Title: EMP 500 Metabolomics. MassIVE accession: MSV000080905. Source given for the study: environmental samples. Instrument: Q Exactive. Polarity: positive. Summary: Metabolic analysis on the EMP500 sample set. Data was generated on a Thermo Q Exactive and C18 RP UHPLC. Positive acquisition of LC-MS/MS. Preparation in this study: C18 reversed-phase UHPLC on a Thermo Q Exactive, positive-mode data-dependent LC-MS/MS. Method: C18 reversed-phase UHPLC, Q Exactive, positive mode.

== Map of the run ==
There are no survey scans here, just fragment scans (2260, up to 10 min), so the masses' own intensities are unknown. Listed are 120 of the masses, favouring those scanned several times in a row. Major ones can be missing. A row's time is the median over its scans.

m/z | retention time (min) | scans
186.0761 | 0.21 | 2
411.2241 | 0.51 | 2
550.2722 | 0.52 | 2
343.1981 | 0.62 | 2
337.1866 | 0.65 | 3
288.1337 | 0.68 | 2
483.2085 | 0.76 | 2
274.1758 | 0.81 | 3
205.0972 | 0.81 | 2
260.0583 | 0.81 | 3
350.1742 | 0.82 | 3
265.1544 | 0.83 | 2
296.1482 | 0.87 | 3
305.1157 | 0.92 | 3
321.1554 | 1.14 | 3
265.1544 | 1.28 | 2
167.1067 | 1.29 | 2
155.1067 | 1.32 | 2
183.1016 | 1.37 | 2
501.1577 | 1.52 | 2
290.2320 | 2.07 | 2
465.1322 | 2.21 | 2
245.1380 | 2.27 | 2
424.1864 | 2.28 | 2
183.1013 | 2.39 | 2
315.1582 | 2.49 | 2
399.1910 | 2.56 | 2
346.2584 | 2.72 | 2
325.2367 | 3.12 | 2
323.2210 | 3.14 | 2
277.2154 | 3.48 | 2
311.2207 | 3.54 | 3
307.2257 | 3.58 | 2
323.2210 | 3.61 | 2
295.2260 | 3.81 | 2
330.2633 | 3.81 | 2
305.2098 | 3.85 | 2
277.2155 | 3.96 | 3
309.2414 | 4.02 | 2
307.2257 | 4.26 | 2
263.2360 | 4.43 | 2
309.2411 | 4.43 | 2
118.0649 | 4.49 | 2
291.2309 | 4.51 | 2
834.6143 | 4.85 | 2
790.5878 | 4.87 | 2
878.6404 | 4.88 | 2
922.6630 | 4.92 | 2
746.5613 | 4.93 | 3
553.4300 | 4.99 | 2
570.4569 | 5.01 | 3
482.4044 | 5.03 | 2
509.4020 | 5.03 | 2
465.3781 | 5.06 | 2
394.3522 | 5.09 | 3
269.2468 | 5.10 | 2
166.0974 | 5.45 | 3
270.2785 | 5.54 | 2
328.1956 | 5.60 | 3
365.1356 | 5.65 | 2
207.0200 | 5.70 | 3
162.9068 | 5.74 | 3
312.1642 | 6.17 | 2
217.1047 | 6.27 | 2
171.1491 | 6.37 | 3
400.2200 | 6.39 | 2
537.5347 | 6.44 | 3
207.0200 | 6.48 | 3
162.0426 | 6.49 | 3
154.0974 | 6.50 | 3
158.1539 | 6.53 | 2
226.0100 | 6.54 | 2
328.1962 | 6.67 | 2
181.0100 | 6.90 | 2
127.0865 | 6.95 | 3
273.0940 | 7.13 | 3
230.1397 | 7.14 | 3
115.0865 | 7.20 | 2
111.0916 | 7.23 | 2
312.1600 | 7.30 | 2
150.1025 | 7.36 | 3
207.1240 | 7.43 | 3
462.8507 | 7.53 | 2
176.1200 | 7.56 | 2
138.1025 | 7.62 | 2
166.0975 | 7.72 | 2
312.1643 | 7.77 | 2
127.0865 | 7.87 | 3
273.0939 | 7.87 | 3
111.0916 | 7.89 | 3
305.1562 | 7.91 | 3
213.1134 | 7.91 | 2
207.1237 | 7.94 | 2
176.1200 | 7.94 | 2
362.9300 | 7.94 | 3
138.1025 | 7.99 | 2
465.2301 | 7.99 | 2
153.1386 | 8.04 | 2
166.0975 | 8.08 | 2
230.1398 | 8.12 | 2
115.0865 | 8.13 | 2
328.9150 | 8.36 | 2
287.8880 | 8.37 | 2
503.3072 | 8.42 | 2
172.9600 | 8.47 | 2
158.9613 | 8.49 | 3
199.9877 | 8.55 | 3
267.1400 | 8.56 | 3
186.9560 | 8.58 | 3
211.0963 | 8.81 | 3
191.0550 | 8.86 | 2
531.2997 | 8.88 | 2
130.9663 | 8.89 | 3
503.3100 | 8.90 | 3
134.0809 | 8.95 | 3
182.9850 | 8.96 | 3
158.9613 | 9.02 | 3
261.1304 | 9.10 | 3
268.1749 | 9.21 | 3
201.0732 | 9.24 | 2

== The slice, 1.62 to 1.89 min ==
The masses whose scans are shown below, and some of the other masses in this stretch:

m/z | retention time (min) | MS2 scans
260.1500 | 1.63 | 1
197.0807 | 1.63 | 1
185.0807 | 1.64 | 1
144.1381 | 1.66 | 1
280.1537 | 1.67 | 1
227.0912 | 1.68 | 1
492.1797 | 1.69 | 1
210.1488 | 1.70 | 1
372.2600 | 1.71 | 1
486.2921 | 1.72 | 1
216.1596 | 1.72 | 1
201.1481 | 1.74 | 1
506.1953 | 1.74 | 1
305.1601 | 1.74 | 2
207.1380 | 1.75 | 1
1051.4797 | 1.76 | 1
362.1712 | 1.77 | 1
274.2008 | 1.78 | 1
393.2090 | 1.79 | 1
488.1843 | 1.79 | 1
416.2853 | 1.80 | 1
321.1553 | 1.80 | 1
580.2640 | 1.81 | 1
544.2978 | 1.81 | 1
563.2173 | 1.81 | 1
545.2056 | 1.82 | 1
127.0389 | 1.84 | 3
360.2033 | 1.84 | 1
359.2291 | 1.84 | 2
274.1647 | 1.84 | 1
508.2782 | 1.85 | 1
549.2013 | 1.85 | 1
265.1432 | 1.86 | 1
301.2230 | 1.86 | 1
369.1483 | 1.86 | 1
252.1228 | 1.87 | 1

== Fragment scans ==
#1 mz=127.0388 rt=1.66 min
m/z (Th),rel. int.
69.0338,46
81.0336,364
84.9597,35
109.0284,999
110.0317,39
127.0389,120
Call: Composition C6H7O3+; not identified further.
Annotated peaks:
  127.0389: C6H7O3+ precursor
  109.0284: C6H5O2+ (loss of H2O)
  81.0336: C5H5O+ (loss of CH2O2)
  69.0338: C4H5O+ (loss of C2H2O2)

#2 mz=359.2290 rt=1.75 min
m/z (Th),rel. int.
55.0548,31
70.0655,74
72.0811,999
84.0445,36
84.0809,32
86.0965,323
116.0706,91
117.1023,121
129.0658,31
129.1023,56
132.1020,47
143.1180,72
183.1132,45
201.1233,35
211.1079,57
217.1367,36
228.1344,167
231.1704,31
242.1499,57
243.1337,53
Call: Tentatively Leu-Gln-Val, CC(C)CC(N)C(=O)NC(CCC(N)=O)C(=O)NC(C(=O)O)C(C)C or a related isomer (C16H30N4O5, [M+H]+).
Annotated peaks:
  243.1337: C11H19N2O4+ (loss of C5H12N2O)
  242.1499: C11H20N3O3+ (loss of C5H11NO2)
  228.1344: C10H18N3O3+ (loss of C6H13NO2)
  211.1079: C10H15N2O3+ (loss of C6H16N2O2)
  183.1132: C9H15N2O2+ (loss of C7H16N2O3)
  143.1180: C7H15N2O+
  132.1020: C6H14NO2+
  129.1023: C6H13N2O+
  117.1023: C5H13N2O+
  116.0706: C5H10NO2+
  86.0965: C5H12N+
  72.0811: C4H10N+
  70.0655: C4H8N+
Ranked candidates for C16H30N4O5 [M+H]+:
  7% Leu-Gln-Val, CC(C)CC(N)C(=O)NC(CCC(N)=O)C(=O)NC(C(=O)O)C(C)C
  5% Val-Gln-Ile, CCC(C)C(NC(=O)C(CCC(N)=O)NC(=O)C(N)C(C)C)C(=O)O
  4% Val-Gln-Leu, CC(C)CC(NC(=O)C(CCC(N)=O)NC(=O)C(N)C(C)C)C(=O)O
  84% other

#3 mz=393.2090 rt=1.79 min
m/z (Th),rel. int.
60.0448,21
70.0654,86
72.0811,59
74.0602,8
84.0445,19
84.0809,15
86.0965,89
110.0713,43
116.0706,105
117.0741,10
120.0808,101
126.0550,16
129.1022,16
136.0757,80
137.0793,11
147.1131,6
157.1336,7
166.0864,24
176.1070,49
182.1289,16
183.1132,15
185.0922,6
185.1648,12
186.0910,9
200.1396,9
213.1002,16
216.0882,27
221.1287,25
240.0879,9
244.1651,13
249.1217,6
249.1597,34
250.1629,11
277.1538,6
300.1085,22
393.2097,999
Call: Fragments with one fitting formula: 120.0808 C8H10N+, 116.0706 C5H10NO2+, 86.0965 C5H12N+, 84.0809 C5H10N+, 84.0445 C4H6NO+, 74.0602 C3H8NO+, 72.0811 C4H10N+, 70.0654 C4H8N+, 60.0448 C2H6NO+. Often a marker: 120.0808 (phenylalanine immonium), 86.0965 (leucine or isoleucine immonium), 84.0445 (glutamate or glutamine fragment); isomers are possible.

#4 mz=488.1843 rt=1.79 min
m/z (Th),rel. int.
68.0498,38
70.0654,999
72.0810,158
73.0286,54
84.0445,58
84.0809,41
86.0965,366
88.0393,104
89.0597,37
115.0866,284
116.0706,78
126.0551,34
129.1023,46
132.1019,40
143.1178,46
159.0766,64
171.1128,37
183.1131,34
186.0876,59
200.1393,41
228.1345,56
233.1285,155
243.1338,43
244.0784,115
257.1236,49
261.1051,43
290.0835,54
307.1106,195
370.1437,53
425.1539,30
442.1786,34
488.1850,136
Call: Likely formula C24H29N3O6S ([M+H]+, ion C24H30N3O6S+).
Annotated peaks:
  488.1850: C24H30N3O6S+ precursor
  370.1437: C16H24N3O5S+ (loss of C8H6O)
  290.0835: C15H16NO3S+ (loss of C9H14N2O3)
  261.1051: C14H17N2OS+
  244.0784: C14H14NOS+
  243.1338: C11H19N2O4+
  233.1285: C13H17N2O2+
  228.1345: C10H18N3O3+
  200.1393: C9H18N3O2+
  186.0876: C7H12N3O3+
  159.0766: C6H11N2O3+
  143.1178: C7H15N2O+
  132.1019: C6H14NO2+
  129.1023: C6H13N2O+
  116.0706: C5H10NO2+
  115.0866: C5H11N2O+
  88.0393: C3H6NO2+
  86.0965: C5H12N+
  84.0809: C5H10N+
  84.0445: C4H6NO+
  73.0286: C3H5O2+
  72.0810: C4H10N+
  70.0654: C4H8N+

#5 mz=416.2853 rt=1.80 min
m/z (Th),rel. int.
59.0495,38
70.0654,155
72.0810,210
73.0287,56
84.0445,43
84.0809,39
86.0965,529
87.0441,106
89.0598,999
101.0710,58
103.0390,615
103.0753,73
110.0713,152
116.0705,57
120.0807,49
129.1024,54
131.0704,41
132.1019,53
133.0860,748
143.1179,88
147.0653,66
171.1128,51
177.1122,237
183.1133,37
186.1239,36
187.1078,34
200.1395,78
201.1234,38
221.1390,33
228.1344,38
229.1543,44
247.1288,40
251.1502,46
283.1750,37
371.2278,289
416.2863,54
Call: Tentative composition C18H42NO9+.
Annotated peaks:
  416.2863: C18H42NO9+ precursor
  371.2278: C16H35O9+ (loss of C2H7N)
  177.1122: C8H17O4+
  147.0653: C6H11O4+
  133.0860: C6H13O3+
  131.0704: C6H11O3+
  103.0753: C5H11O2+
  103.0390: C4H7O3+
  89.0598: C4H9O2+
  87.0441: C4H7O2+
  73.0287: C3H5O2+

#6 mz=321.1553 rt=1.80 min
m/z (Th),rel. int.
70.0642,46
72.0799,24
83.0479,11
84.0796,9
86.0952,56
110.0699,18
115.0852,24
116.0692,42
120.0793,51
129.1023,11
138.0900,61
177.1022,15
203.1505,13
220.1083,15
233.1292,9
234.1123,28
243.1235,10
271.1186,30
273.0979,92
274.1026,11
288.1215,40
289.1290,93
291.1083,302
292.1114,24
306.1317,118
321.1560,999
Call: Likely formula C15H20N4O4 ([M+H]+, ion C15H21N4O4+).
Annotated peaks:
  321.1560: C15H21N4O4+ precursor
  306.1317: C14H18N4O4+•
  291.1083: C13H15N4O4+ (loss of C2H6)
  289.1290: C14H17N4O3+ (loss of CH4O)
  288.1215: C14H16N4O3+•
  273.0979: C13H13N4O3+
  271.1186: C14H15N4O2+
  234.1123: C13H16NO3+ (loss of C2H5N3O)
  220.1083: C11H14N3O2+ (loss of C4H7NO2)
  177.1022: C10H13N2O+ (loss of C5H8N2O3)
  138.0900: C6H10N4+•
  72.0799: C4H10N+
  70.0642: C4H8N+

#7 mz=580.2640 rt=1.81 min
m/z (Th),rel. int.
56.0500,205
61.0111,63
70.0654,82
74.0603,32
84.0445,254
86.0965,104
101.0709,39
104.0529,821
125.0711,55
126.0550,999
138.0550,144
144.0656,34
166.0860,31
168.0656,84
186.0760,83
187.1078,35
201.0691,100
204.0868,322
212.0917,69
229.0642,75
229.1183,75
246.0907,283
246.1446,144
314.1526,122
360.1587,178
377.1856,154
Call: Neutral losses: C8H13NO5 to 377.1856. Fragments with one fitting formula: 125.0711 C6H9N2O+, 86.0965 C5H12N+, 84.0445 C4H6NO+, 70.0654 C4H8N+, 56.0500 C3H6N+. Often a marker: 84.0445 (glutamate or glutamine fragment); isomers are possible.

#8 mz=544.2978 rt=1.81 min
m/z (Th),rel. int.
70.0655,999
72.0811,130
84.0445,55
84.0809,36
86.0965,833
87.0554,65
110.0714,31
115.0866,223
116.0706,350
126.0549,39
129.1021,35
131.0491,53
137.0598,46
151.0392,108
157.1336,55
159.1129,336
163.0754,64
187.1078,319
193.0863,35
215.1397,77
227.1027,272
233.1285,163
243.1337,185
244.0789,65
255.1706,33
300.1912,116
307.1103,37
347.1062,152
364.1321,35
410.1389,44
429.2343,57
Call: Tentative composition C24H42N5O9+.
Annotated peaks:
  429.2343: C19H33N4O7+ (loss of C5H9NO2)
  347.1062: C11H17N5O8+•
  300.1912: C14H26N3O4+
  243.1337: C11H19N2O4+
  233.1285: C13H17N2O2+
  227.1027: C10H15N2O4+
  215.1397: C10H19N2O3+
  187.1078: C8H15N2O3+
  163.0754: C10H11O2+
  159.1129: C7H15N2O2+
  157.1336: C8H17N2O+
  151.0392: C8H7O3+
  137.0598: C8H9O2+
  131.0491: C9H7O+
  116.0706: C5H10NO2+
  115.0866: C5H11N2O+
  87.0554: C3H7N2O+
  86.0965: C5H12N+
  84.0445: C4H6NO+
  72.0811: C4H10N+
  70.0655: C4H8N+

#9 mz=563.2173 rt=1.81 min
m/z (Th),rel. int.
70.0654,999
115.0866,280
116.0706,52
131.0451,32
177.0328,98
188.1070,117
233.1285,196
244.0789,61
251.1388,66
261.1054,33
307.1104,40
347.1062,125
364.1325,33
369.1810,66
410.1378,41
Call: Tentative composition C26H35N4O8S+. This ion alone may not settle the call.
Annotated peaks:
  410.1378: C18H24N3O6S+ (loss of C8H11NO2)
  347.1062: C17H19N2O4S+
  251.1388: C13H19N2O3+
  233.1285: C13H17N2O2+
  188.1070: C12H14NO+
  116.0706: C5H10NO2+
  115.0866: C5H11N2O+
  70.0654: C4H8N+

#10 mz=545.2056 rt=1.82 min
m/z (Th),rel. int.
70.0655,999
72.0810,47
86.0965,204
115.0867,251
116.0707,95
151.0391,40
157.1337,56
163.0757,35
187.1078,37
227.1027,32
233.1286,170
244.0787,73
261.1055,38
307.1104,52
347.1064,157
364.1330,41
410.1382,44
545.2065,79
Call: Likely formula C26H32N4O7S ([M+H]+, ion C26H33N4O7S+).
Annotated peaks:
  545.2065: C26H33N4O7S+ precursor
  410.1382: C18H24N3O6S+ (loss of C8H9NO)
  244.0787: C14H14NOS+
  233.1286: C13H17N2O2+
  157.1337: C8H17N2O+
  151.0391: C8H7O3+
  116.0707: C5H10NO2+
  115.0867: C5H11N2O+
  86.0965: C5H12N+
  72.0810: C4H10N+
  70.0655: C4H8N+

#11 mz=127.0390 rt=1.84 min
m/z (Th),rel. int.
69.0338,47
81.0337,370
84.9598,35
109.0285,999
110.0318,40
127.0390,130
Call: Composition C6H7O3+; not identified further.
Annotated peaks:
  127.0390: C6H7O3+ precursor
  109.0285: C6H5O2+ (loss of H2O)
  81.0337: C5H5O+ (loss of CH2O2)
  69.0338: C4H5O+ (loss of C2H2O2)

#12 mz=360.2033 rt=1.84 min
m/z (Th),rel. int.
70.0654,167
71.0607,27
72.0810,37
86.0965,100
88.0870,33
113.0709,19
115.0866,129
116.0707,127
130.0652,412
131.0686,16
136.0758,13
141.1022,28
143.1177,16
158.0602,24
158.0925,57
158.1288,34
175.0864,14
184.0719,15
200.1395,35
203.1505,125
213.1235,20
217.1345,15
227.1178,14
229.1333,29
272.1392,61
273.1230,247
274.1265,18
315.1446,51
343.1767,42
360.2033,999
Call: Likely formula C18H25N5O3 ([M+H]+, ion C18H26N5O3+). Likely class: Carboxylic acids and derivatives.
Annotated peaks:
  360.2033: C18H26N5O3+ precursor
  343.1767: C18H23N4O3+ (loss of NH3)
  315.1446: C16H19N4O3+ (loss of C2H7N)
  273.1230: C15H17N2O3+ (loss of C3H9N3)
  272.1392: C15H18N3O2+ (loss of C3H8N2O)
  229.1333: C14H17N2O+ (loss of C4H9N3O2)
  213.1235: C10H17N2O3+ (loss of C8H9N3)
  203.1505: C8H19N4O2+ (loss of C10H7NO)
  200.1395: C9H18N3O2+ (loss of C9H8N2O)
  158.1288: C7H16N3O+
  158.0925: C6H12N3O2+
  158.0602: C10H8NO+
  141.1022: C7H13N2O+
  130.0652: C9H8N+
  116.0707: C5H10NO2+
  115.0866: C5H11N2O+
  113.0709: C5H9N2O+
  88.0870: C3H10N3+
  86.0965: C5H12N+
  72.0810: C4H10N+
  71.0607: C3H7N2+
  70.0654: C4H8N+
Ranked candidates for C18H25N5O3 [M+H]+:
  22% CN(C)C(=N)NCCCC(NC(=O)Cc1c[nH]c2ccccc12)C(=O)O (in silico)
  78% other

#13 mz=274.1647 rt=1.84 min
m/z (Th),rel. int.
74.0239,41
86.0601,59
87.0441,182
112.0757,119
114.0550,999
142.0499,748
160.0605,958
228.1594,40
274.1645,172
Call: Likely formula C13H23NO5 ([M+H]+, ion C13H24NO5+). Likely class: Carboxylic acids and derivatives.
Annotated peaks:
  274.1645: C13H24NO5+ precursor
  228.1594: C12H22NO3+ (loss of CH2O2)
  160.0605: C6H10NO4+ (loss of C7H14O)
  142.0499: C6H8NO3+ (loss of C7H16O2)
  114.0550: C5H8NO2+ (loss of C8H16O3)
  112.0757: C6H10NO+ (loss of C7H14O4)
  87.0441: C4H7O2+ (loss of C9H17NO3)
  86.0601: C4H8NO+ (loss of C9H16O4)
  74.0239: C2H4NO2+
Ranked candidates for C13H23NO5 [M+H]+:
  21% CCCCCC(=O)CC(NCCCC(=O)O)C(=O)O (in silico)
  79% other

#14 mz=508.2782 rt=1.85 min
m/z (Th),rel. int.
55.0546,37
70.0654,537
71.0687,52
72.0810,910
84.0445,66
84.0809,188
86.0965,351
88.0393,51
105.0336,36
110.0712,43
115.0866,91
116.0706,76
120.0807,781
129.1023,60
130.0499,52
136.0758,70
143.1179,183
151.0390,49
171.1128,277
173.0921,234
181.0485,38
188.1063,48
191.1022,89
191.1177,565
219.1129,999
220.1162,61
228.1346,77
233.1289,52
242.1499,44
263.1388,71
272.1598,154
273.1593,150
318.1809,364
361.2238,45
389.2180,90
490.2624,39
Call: Tentative composition C24H38N5O7+. A better scan would help confirm this.
Annotated peaks:
  389.2180: C20H29N4O4+ (loss of C4H9NO3)
  318.1809: C17H24N3O3+ (loss of C7H14N2O4)
  273.1593: C16H21N2O2+
  272.1598: C12H22N3O4+
  263.1388: C14H19N2O3+
  242.1499: C11H20N3O3+
  233.1289: C13H17N2O2+
  228.1346: C10H18N3O3+
  219.1129: C12H15N2O2+
  191.1177: C11H15N2O+
  191.1022: C7H15N2O4+
  188.1063: C12H14NO+
  173.0921: C7H13N2O3+
  171.1128: C8H15N2O2+
  151.0390: C8H7O3+
  143.1179: C7H15N2O+
  136.0758: C8H10NO+
  130.0499: C5H8NO3+
  129.1023: C6H13N2O+
  120.0807: C8H10N+
  116.0706: C5H10NO2+
  115.0866: C5H11N2O+
  110.0712: C5H8N3+
  88.0393: C3H6NO2+
  86.0965: C5H12N+
  84.0809: C5H10N+
  84.0445: C4H6NO+
  72.0810: C4H10N+
  70.0654: C4H8N+

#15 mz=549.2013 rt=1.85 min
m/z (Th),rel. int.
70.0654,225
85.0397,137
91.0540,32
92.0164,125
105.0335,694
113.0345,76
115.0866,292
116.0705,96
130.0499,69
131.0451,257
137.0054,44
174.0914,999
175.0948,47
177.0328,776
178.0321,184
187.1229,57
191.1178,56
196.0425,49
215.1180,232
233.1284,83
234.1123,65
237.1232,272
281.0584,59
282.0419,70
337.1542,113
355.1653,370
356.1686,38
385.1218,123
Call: Candidate ion formulas, none certain: C33H29N2O6+, score 0.61; C25H33N4O8S+, score 0.14. Top candidate: [M+H]+ of C33H28N2O6. Assuming C33H29N2O6+: fragments: 385.1218 C28H17O2+, 337.1542 C20H21N2O3+, 237.1232 C12H17N2O3+, 234.1123 C13H16NO3+, 233.1284 C13H17N2O2+, 215.1180 C13H15N2O+, 191.1178 C11H15N2O+, 187.1229 C12H15N2+, 174.0914 C11H12NO+, 131.0451 C4H7N2O3+, 130.0499 C5H8NO3+, 116.0705 C5H10NO2+, 115.0866 C5H11N2O+, 113.0345 C4H5N2O2+, 105.0335 C7H5O+, 85.0397 C3H5N2O+, 70.0654 C4H8N+.

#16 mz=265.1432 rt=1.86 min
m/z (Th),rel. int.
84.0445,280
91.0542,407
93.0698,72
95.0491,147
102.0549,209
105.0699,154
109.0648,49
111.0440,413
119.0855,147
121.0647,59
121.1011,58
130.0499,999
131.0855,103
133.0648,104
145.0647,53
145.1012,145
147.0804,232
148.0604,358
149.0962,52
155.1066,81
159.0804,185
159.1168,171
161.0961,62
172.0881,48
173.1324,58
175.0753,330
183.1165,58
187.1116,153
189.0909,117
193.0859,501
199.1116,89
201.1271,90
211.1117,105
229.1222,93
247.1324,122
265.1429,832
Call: Likely formula C15H20O4 ([M+H]+, ion C15H21O4+).
Annotated peaks:
  265.1429: C15H21O4+ precursor
  247.1324: C15H19O3+ (loss of H2O)
  229.1222: C15H17O2+ (loss of 2 H2O)
  211.1117: C15H15O+ (loss of 3 H2O)
  201.1271: C14H17O+ (loss of CH2O2 + H2O)
  199.1116: C14H15O+
  193.0859: C11H13O3+ (loss of C4H8O)
  189.0909: C12H13O2+ (loss of C3H8O2)
  187.1116: C13H15O+ (loss of C2H6O3)
  183.1165: C14H15+
  175.0753: C11H11O2+ (loss of C4H10O2)
  173.1324: C13H17+ (loss of C2H4O4)
  161.0961: C11H13O+ (loss of C4H8O3)
  159.1168: C12H15+ (loss of C3H6O4)
  159.0804: C11H11O+ (loss of C4H10O3)
  155.1066: C9H15O2+ (loss of C6H6O2)
  149.0962: C10H13O+ (loss of C5H8O3)
  147.0804: C10H11O+ (loss of C5H10O3)
  145.1012: C11H13+ (loss of C4H8O4)
  145.0647: C10H9O+ (loss of C5H12O3)
  133.0648: C9H9O+ (loss of C6H12O3)
  131.0855: C10H11+ (loss of C5H10O4)
  121.1011: C9H13+ (loss of C6H8O4)
  121.0647: C8H9O+ (loss of C7H12O3)
  119.0855: C9H11+ (loss of C6H10O4)
  111.0440: C6H7O2+ (loss of C9H14O2)
  109.0648: C7H9O+ (loss of C8H12O3)
  105.0699: C8H9+ (loss of C7H12O4)
  95.0491: C6H7O+ (loss of C9H14O3)
  93.0698: C7H9+ (loss of C8H12O4)
  91.0542: C7H7+ (loss of C8H14O4)

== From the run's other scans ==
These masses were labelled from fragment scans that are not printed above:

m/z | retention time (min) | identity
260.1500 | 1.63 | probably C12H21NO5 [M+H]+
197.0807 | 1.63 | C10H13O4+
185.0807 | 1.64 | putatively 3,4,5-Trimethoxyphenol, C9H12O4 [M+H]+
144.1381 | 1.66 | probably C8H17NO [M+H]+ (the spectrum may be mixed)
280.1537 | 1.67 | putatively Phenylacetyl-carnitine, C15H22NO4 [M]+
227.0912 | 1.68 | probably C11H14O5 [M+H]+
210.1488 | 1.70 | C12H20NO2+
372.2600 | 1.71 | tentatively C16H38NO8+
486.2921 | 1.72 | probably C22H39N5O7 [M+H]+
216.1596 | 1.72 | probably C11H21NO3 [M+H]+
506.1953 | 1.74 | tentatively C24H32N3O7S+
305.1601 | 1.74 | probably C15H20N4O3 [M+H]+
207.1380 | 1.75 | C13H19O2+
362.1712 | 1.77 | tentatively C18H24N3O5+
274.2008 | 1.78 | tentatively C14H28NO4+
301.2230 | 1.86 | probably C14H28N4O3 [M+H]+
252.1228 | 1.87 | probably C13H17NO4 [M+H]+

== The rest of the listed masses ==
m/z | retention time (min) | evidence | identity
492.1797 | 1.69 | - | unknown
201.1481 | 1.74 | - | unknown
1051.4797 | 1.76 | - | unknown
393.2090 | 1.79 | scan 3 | unknown
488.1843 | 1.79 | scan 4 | probably C24H29N3O6S [M+H]+
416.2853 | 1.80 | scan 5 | tentatively C18H42NO9+
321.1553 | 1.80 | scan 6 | probably C15H20N4O4 [M+H]+
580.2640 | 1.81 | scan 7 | unknown
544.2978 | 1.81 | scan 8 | tentatively C24H42N5O9+
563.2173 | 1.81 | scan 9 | tentatively C26H35N4O8S+
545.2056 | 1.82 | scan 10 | probably C26H32N4O7S [M+H]+
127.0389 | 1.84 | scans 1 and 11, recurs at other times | C6H7O3+ (perhaps background, or a peak's tail)
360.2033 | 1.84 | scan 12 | probably C18H25N5O3 [M+H]+
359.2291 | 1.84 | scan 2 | tentatively Leu-Gln-Val or an isomer, C16H30N4O5 [M+H]+
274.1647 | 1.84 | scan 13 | probably C13H23NO5 [M+H]+
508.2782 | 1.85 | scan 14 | tentatively C24H38N5O7+
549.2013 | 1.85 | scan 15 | unknown
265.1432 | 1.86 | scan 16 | probably C15H20O4 [M+H]+
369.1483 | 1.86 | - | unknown